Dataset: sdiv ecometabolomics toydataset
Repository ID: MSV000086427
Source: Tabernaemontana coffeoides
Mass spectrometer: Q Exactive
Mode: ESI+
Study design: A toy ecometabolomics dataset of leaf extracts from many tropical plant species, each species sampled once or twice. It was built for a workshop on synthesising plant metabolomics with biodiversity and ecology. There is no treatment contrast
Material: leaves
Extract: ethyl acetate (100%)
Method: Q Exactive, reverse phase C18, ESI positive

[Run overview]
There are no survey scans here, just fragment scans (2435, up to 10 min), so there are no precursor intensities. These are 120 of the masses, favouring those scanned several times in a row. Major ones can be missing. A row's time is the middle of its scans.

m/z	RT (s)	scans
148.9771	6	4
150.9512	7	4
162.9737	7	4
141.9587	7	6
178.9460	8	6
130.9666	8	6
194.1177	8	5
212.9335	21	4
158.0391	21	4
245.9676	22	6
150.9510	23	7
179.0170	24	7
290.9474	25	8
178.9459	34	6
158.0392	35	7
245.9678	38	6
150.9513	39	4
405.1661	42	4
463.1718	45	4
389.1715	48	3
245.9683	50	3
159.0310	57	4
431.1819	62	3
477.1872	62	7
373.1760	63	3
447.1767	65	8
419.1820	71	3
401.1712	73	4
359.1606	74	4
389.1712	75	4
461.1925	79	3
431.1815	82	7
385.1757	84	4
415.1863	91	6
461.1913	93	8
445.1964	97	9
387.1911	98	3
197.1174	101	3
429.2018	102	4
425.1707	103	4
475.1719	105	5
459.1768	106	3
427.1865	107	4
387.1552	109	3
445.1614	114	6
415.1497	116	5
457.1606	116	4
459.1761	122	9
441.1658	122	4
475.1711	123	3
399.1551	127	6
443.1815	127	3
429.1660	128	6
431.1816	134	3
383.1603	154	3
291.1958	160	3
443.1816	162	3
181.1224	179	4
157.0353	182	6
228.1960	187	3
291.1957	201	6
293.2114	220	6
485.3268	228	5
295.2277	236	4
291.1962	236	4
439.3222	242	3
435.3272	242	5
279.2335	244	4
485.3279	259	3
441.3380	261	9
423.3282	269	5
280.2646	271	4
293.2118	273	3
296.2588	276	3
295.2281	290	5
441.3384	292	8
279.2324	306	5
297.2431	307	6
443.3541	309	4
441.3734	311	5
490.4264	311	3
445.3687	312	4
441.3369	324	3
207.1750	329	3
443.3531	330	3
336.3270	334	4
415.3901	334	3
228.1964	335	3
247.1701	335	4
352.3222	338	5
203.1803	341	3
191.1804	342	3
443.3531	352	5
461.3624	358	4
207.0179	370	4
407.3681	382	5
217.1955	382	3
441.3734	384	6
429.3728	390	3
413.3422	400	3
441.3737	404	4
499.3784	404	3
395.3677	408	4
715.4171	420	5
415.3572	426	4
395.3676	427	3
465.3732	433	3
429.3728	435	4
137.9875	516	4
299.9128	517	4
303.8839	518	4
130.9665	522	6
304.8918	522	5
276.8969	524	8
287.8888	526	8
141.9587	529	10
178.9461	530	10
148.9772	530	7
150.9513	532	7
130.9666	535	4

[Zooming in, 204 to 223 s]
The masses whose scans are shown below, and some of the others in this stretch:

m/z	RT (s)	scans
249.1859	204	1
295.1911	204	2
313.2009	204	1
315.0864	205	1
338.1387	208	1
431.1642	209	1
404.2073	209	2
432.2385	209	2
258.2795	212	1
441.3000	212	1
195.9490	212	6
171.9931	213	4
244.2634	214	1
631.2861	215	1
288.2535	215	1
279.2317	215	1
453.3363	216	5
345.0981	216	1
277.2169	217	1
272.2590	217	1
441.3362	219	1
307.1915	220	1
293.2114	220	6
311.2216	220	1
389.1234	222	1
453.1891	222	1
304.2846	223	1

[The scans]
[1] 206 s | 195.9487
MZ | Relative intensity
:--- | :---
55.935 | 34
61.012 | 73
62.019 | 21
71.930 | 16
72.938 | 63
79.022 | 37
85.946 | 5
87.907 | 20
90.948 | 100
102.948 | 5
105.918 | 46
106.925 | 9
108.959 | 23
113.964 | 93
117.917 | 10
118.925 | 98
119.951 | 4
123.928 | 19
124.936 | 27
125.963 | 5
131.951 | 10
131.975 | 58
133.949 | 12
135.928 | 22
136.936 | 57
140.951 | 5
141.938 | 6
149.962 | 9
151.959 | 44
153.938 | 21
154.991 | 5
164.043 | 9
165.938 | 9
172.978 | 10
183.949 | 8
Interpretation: Reads as inorganic or metal-containing ion.

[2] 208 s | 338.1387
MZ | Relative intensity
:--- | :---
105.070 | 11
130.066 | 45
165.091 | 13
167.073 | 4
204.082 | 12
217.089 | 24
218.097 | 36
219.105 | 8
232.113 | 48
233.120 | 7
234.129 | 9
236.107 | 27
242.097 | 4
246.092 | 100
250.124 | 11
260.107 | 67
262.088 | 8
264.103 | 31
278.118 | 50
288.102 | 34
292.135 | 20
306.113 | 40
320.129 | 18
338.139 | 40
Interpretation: The ion is C20H20NO4+.
Assigned peaks: 105.070 C8H9+ | 130.066 C9H8N+ | 165.091 C10H13O2+ | 204.082 C15H10N+ | 217.089 C16H11N+• | 218.097 C16H12N+ | 232.113 C17H14N+ | 234.129 C17H16N+ | 236.107 C16H14NO+ | 242.097 C18H12N+ | 246.092 C17H12NO+ (loss of C3H8O3) | 250.124 C17H16NO+ (loss of C3H4O3) | 260.107 C18H14NO+ (loss of C2H6O3) | 262.088 C17H12NO2+ (loss of C3H8O2) | 264.103 C17H14NO2+ (loss of C3H6O2) | 278.118 C18H16NO2+ (loss of C2H4O2) | 288.102 C19H14NO2+ | 292.135 C19H18NO2+ (loss of CH2O2) | 306.113 C19H16NO3+ (loss of CH4O) | 320.129 C20H18NO3+ (loss of H2O) | 338.139 C20H20NO4+ (precursor)

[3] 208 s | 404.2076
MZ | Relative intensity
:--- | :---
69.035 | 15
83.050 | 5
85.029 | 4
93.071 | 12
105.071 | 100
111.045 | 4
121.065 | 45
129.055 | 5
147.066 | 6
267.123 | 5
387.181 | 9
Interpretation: Ion C22H30NO6+, likely [M+NH4]+ of C22H26O6; structure open.
Ranked candidates for C22H26O6 [M+NH4]+: 0.47 Cc1ccc(C2OC3COC(c4ccc(C)cc4)OC3C(C(O)CO)O2)cc1 | 0.09 Cc1ccc(C2OCC(C(O)C(O)C3COC(c4ccc(C)cc4)O3)O2)cc1 | 0.04 Cc1ccccc1C1OC2COC(c3ccccc3C)OC2C(C(O)CO)O1 | 0.03 Cc1ccc(C2OCC(C3OC(c4ccc(C)cc4)OC3C(O)CO)O2)cc1 | 0.37 other
Assigned peaks: 69.035 C4H5O+ | 83.050 C5H7O+ | 85.029 C4H5O2+ | 93.071 C7H9+ | 105.071 C8H9+ | 111.045 C6H7O2+ | 121.065 C8H9O+ | 129.055 C6H9O3+ | 147.066 C6H11O4+ | 267.123 C14H19O5+ | 387.181 C22H27O6+ (loss of NH3)

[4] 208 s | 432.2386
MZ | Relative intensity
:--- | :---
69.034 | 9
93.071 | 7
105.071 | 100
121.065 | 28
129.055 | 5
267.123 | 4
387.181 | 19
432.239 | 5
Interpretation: Ion formula probably C24H34NO6+.
Assigned peaks: 69.034 C4H5O+ | 93.071 C7H9+ | 105.071 C8H9+ | 121.065 C8H9O+ | 129.055 C6H9O3+ | 267.123 C14H19O5+ | 387.181 C22H27O6+ (loss of C2H7N) | 432.239 C24H34NO6+ (precursor)

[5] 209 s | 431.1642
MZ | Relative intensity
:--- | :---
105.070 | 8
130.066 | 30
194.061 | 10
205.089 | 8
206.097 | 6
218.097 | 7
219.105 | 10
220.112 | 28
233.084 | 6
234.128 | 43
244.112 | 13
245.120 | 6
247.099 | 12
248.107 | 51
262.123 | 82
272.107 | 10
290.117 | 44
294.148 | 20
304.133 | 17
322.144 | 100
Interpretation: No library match. Formula candidates: C22H27N2O5S+, score 0.21. By mass alone: 130.066 C9H8N+, 105.070 C8H9+.

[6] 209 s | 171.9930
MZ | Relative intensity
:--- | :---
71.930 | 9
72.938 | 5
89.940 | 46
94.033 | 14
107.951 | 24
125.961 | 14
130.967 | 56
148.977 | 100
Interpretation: Reads as inorganic or metal-containing ion.

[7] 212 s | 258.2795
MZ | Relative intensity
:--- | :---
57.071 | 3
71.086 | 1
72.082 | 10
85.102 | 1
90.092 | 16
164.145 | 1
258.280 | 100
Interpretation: Ion C16H36NO+, likely [M]+ of C16H36NO; structure open.
Ranked candidates for C16H36NO [M]+: 0.59 dodecyl-(2-hydroxyethyl)-dimethylazanium, CCCCCCCCCCCC[N+](C)(C)CCO | 0.41 other
Assigned peaks: 57.071 C4H9+ | 71.086 C5H11+ | 72.082 C4H10N+ | 85.102 C6H13+ | 90.092 C4H12NO+ | 258.280 C16H36NO+ (precursor)

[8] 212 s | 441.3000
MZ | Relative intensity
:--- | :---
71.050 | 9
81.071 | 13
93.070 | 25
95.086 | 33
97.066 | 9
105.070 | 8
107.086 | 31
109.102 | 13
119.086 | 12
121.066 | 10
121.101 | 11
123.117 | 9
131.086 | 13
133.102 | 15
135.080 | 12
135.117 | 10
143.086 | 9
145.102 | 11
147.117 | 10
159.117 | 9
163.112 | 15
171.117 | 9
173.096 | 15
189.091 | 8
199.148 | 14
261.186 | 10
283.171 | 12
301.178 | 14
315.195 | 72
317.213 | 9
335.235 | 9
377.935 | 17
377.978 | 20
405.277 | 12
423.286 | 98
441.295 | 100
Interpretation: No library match. Formula candidates: C21H46O7P+, score 0.20. By mass alone: 159.117 C12H15+, 145.102 C11H13+, 143.086 C11H11+, 135.117 C10H15+, 133.102 C10H13+, 131.086 C10H11+, 123.117 C9H15+, 119.086 C9H11+, 109.102 C8H13+, 107.086 C8H11+, 105.070 C8H9+, 97.066 C6H9O+, 95.086 C7H11+, 93.070 C7H9+, 81.071 C6H9+.

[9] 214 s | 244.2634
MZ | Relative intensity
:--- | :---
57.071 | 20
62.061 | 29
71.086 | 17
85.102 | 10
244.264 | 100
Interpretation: Ion C15H34NO+, likely [M+H]+ of C15H33NO; structure open.
Ranked candidates for C15H33NO [M+H]+: 0.16 2-(tridecan-2-ylamino)ethanol, CCCCCCCCCCCC(C)NCCO | 0.84 other
Assigned peaks: 57.071 C4H9+ | 62.061 C2H8NO+ | 71.086 C5H11+ | 85.102 C6H13+ | 244.264 C15H34NO+ (precursor)

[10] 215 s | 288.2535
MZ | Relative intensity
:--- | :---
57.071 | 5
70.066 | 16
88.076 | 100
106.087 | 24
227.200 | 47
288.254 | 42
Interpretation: C16H33NO3, seen as [M+H]+. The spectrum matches Lauryl diethanolamide, CCCCCCCCCCCC(=O)N(CCO)CCO (MSI level 2). Branching and double-bond position are not determined by this spectrum.
Assigned peaks: 70.066 C4H8N+ | 88.076 C4H10NO+ | 106.087 C4H12NO2+ | 227.200 C14H27O2+ (loss of C2H7NO) | 288.254 C16H34NO3+ (precursor)

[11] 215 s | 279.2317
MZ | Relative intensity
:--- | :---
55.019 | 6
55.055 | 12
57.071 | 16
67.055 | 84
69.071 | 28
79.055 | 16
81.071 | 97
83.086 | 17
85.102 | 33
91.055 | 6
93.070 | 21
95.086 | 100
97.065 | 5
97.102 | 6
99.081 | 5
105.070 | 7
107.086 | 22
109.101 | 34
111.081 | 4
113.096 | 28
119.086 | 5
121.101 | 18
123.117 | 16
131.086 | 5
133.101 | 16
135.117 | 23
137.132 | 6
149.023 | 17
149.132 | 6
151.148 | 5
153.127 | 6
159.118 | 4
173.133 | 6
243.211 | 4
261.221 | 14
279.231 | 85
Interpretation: The ion is C18H31O2+.
Assigned peaks: 55.019 C3H3O+ | 55.055 C4H7+ | 57.071 C4H9+ | 67.055 C5H7+ | 69.071 C5H9+ | 79.055 C6H7+ | 81.071 C6H9+ | 83.086 C6H11+ | 85.102 C6H13+ | 91.055 C7H7+ | 93.070 C7H9+ | 95.086 C7H11+ | 97.065 C6H9O+ | 97.102 C7H13+ | 99.081 C6H11O+ | 105.070 C8H9+ | 107.086 C8H11+ | 109.101 C8H13+ | 111.081 C7H11O+ | 113.096 C7H13O+ | 119.086 C9H11+ | 123.117 C9H15+ | 131.086 C10H11+ | 133.101 C10H13+ | 135.117 C10H15+ | 137.132 C10H17+ | 149.132 C11H17+ | 151.148 C11H19+ | 243.211 C18H27+ (loss of 2 H2O) | 261.221 C18H29O+ (loss of H2O) | 279.231 C18H31O2+ (precursor)

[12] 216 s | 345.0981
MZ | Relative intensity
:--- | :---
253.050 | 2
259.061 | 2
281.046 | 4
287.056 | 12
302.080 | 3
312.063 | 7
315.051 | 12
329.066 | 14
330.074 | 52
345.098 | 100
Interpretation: Neutral formula C18H16O7 ([M+H]+); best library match santin, SMILES COc1ccc(-c2oc3cc(O)c(OC)c(O)c3c(=O)c2OC)cc1. The isomer Penduletin (COc1cc2oc(-c3ccc(O)cc3)c(OC)c(=O)c2c(O)c1OC) fits about as well. Class: Phenylpropanoids and polyketides > Flavonoids.
Assigned peaks: 281.046 C16H9O5+ | 287.056 C15H11O6+ (loss of C3H6O) | 312.063 C17H12O6+• | 315.051 C16H11O7+ (loss of C2H6) | 329.066 C17H13O7+ (loss of CH4) | 330.074 C17H14O7+• | 345.098 C18H17O7+ (precursor)

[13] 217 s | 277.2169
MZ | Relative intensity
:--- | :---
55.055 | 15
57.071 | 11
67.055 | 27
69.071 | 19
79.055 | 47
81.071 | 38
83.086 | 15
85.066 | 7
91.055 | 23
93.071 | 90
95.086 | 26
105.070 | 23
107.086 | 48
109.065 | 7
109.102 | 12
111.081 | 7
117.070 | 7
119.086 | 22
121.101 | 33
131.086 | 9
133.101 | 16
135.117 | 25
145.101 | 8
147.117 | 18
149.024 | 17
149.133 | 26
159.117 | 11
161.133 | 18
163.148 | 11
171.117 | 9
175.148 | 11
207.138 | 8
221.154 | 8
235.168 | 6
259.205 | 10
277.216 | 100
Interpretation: The ion is C18H29O2+.
Assigned peaks: 55.055 C4H7+ | 57.071 C4H9+ | 67.055 C5H7+ | 69.071 C5H9+ | 79.055 C6H7+ | 81.071 C6H9+ | 83.086 C6H11+ | 85.066 C5H9O+ | 91.055 C7H7+ | 93.071 C7H9+ | 95.086 C7H11+ | 105.070 C8H9+ | 107.086 C8H11+ | 109.065 C7H9O+ | 109.102 C8H13+ | 111.081 C7H11O+ | 117.070 C9H9+ | 119.086 C9H11+ | 131.086 C10H11+ | 133.101 C10H13+ | 135.117 C10H15+ | 145.101 C11H13+ | 147.117 C11H15+ | 149.133 C11H17+ | 159.117 C12H15+ | 161.133 C12H17+ | 163.148 C12H19+ | 175.148 C13H19+ | 207.138 C13H19O2+ (loss of C5H10) | 221.154 C14H21O2+ (loss of C4H8) | 259.205 C18H27O+ (loss of H2O) | 277.216 C18H29O2+ (precursor)

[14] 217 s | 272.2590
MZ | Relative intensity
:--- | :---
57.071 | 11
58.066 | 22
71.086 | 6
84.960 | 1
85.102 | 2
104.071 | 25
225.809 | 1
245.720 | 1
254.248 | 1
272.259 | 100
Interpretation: [M+H]+ of C16H33NO2; probably 2-(Dodecyldimethylammonio)acetate, CCCCCCCCCCCC[N+](C)(C)CC(=O)[O-] or a near isomer. Likely class: Carboxylic acids and derivatives.
Assigned peaks: 57.071 C4H9+ | 58.066 C3H8N+ | 71.086 C5H11+ | 85.102 C6H13+ | 104.071 C4H10NO2+ | 254.248 C16H32NO+ (loss of H2O) | 272.259 C16H34NO2+ (precursor)

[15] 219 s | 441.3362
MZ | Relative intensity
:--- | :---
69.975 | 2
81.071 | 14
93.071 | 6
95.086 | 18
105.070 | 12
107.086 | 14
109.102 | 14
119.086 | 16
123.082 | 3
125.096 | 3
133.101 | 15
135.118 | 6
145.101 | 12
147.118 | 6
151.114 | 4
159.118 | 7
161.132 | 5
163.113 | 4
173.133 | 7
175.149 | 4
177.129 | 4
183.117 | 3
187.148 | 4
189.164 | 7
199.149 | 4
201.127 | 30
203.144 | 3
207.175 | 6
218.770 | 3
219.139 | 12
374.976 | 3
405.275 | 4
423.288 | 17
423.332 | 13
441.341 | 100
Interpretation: Ion C29H45O3+, likely [M+H]+ of C29H44O3; structure open.
Assigned peaks: 81.071 C6H9+ | 93.071 C7H9+ | 95.086 C7H11+ | 105.070 C8H9+ | 107.086 C8H11+ | 109.102 C8H13+ | 119.086 C9H11+ | 123.082 C8H11O+ | 125.096 C8H13O+ | 133.101 C10H13+ | 135.118 C10H15+ | 145.101 C11H13+ | 147.118 C11H15+ | 151.114 C10H15O+ | 159.118 C12H15+ | 161.132 C12H17+ | 163.113 C11H15O+ | 173.133 C13H17+ | 175.149 C13H19+ | 177.129 C12H17O+ | 183.117 C14H15+ | 187.148 C14H19+ | 189.164 C14H21+ | 199.149 C15H19+ | 201.127 C14H17O+ | 203.144 C14H19O+ | 207.175 C14H23O+ | 219.139 C14H19O2+ | 441.341 C29H45O3+ (precursor)

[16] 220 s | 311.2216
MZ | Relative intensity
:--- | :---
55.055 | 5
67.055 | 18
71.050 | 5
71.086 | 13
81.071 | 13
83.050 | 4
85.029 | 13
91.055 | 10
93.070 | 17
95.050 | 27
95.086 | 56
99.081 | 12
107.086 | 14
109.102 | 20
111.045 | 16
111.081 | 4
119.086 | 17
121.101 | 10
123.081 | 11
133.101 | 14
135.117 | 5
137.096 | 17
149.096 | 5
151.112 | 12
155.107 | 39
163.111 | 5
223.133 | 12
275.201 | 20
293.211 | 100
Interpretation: The ion is C18H31O4+.
Assigned peaks: 55.055 C4H7+ | 67.055 C5H7+ | 71.050 C4H7O+ | 71.086 C5H11+ | 81.071 C6H9+ | 83.050 C5H7O+ | 85.029 C4H5O2+ | 91.055 C7H7+ | 93.070 C7H9+ | 95.050 C6H7O+ | 95.086 C7H11+ | 99.081 C6H11O+ | 107.086 C8H11+ | 109.102 C8H13+ | 111.045 C6H7O2+ | 111.081 C7H11O+ | 119.086 C9H11+ | 123.081 C8H11O+ | 133.101 C10H13+ | 135.117 C10H15+ | 137.096 C9H13O+ | 149.096 C10H13O+ | 151.112 C10H15O+ | 155.107 C9H15O2+ | 163.111 C11H15O+ | 223.133 C13H19O3+ (loss of C5H12O) | 275.201 C18H27O2+ (loss of 2 H2O) | 293.211 C18H29O3+ (loss of H2O)

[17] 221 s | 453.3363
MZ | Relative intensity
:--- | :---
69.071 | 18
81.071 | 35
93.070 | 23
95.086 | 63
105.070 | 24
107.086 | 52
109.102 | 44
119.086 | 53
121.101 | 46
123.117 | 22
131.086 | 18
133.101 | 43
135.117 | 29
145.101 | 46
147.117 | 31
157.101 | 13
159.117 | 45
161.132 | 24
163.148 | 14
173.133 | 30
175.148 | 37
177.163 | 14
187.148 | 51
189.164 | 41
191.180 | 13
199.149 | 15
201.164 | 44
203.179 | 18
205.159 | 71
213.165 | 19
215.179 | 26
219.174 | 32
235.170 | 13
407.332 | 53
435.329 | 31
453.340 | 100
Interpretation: The ion is C30H45O3+. Likely class: Prenol lipids.
Assigned peaks: 69.071 C5H9+ | 81.071 C6H9+ | 93.070 C7H9+ | 95.086 C7H11+ | 105.070 C8H9+ | 107.086 C8H11+ | 109.102 C8H13+ | 119.086 C9H11+ | 123.117 C9H15+ | 131.086 C10H11+ | 133.101 C10H13+ | 135.117 C10H15+ | 145.101 C11H13+ | 147.117 C11H15+ | 157.101 C12H13+ | 159.117 C12H15+ | 161.132 C12H17+ | 163.148 C12H19+ | 173.133 C13H17+ | 175.148 C13H19+ | 177.163 C13H21+ | 187.148 C14H19+ | 189.164 C14H21+ | 191.180 C14H23+ | 199.149 C15H19+ | 201.164 C15H21+ | 203.179 C15H23+ | 205.159 C14H21O+ | 213.165 C16H21+ | 215.179 C16H23+ | 219.174 C15H23O+ | 235.170 C15H23O2+ | 407.332 C29H43O+ (loss of CH2O2) | 435.329 C30H43O2+ (loss of H2O) | 453.340 C30H45O3+ (precursor)

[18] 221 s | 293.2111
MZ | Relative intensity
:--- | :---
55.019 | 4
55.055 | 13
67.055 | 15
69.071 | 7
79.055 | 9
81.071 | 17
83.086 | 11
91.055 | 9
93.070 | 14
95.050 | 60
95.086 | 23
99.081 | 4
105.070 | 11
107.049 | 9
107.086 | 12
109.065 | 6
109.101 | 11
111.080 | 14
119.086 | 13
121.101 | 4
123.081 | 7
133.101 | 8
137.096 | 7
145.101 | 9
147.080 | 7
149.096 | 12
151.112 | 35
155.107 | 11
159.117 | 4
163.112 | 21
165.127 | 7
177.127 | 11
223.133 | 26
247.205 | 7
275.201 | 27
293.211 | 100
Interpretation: The ion is C18H29O3+.
Assigned peaks: 55.019 C3H3O+ | 55.055 C4H7+ | 67.055 C5H7+ | 69.071 C5H9+ | 79.055 C6H7+ | 81.071 C6H9+ | 83.086 C6H11+ | 91.055 C7H7+ | 93.070 C7H9+ | 95.050 C6H7O+ | 95.086 C7H11+ | 99.081 C6H11O+ | 105.070 C8H9+ | 107.049 C7H7O+ | 107.086 C8H11+ | 109.065 C7H9O+ | 109.101 C8H13+ | 111.080 C7H11O+ | 119.086 C9H11+ | 123.081 C8H11O+ | 133.101 C10H13+ | 137.096 C9H13O+ | 145.101 C11H13+ | 147.080 C10H11O+ | 149.096 C10H13O+ | 151.112 C10H15O+ | 155.107 C9H15O2+ | 159.117 C12H15+ | 163.112 C11H15O+ | 177.127 C12H17O+ | 223.133 C13H19O3+ (loss of C5H10) | 247.205 C17H27O+ (loss of CH2O2) | 275.201 C18H27O2+ (loss of H2O) | 293.211 C18H29O3+ (precursor)

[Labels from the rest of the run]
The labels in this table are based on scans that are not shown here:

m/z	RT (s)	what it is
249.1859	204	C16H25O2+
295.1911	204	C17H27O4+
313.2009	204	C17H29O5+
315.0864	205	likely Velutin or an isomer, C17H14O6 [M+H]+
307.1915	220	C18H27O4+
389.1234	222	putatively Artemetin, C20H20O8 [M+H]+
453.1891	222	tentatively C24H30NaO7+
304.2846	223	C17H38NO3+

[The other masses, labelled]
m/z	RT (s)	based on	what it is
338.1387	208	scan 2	C20H20NO4+
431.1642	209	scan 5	unassigned
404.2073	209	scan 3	probably C22H26O6 [M+NH4]+
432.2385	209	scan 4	tentatively C24H34NO6+
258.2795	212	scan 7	probably C16H36NO [M]+
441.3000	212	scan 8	unassigned
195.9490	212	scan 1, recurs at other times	probably an inorganic or metal-containing ion (perhaps background, or a peak's tail)
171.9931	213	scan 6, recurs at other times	probably an inorganic or metal-containing ion (perhaps background, or a peak's tail)
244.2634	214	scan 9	probably C15H33NO [M+H]+
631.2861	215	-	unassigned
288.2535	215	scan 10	putatively Lauryl diethanolamide or an isomer, C16H33NO3 [M+H]+, usually a lab contaminant
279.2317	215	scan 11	C18H31O2+
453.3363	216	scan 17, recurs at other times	C30H45O3+ (perhaps background, or a peak's tail)
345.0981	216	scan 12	putatively santin or an isomer, C18H16O7 [M+H]+
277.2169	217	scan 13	C18H29O2+
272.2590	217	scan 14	likely 2-(Dodecyldimethylammonio)acetate or an isomer, C16H33NO2 [M+H]+, usually a lab contaminant
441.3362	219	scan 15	probably C29H44O3 [M+H]+
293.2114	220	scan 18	C18H29O3+
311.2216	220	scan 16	C18H31O4+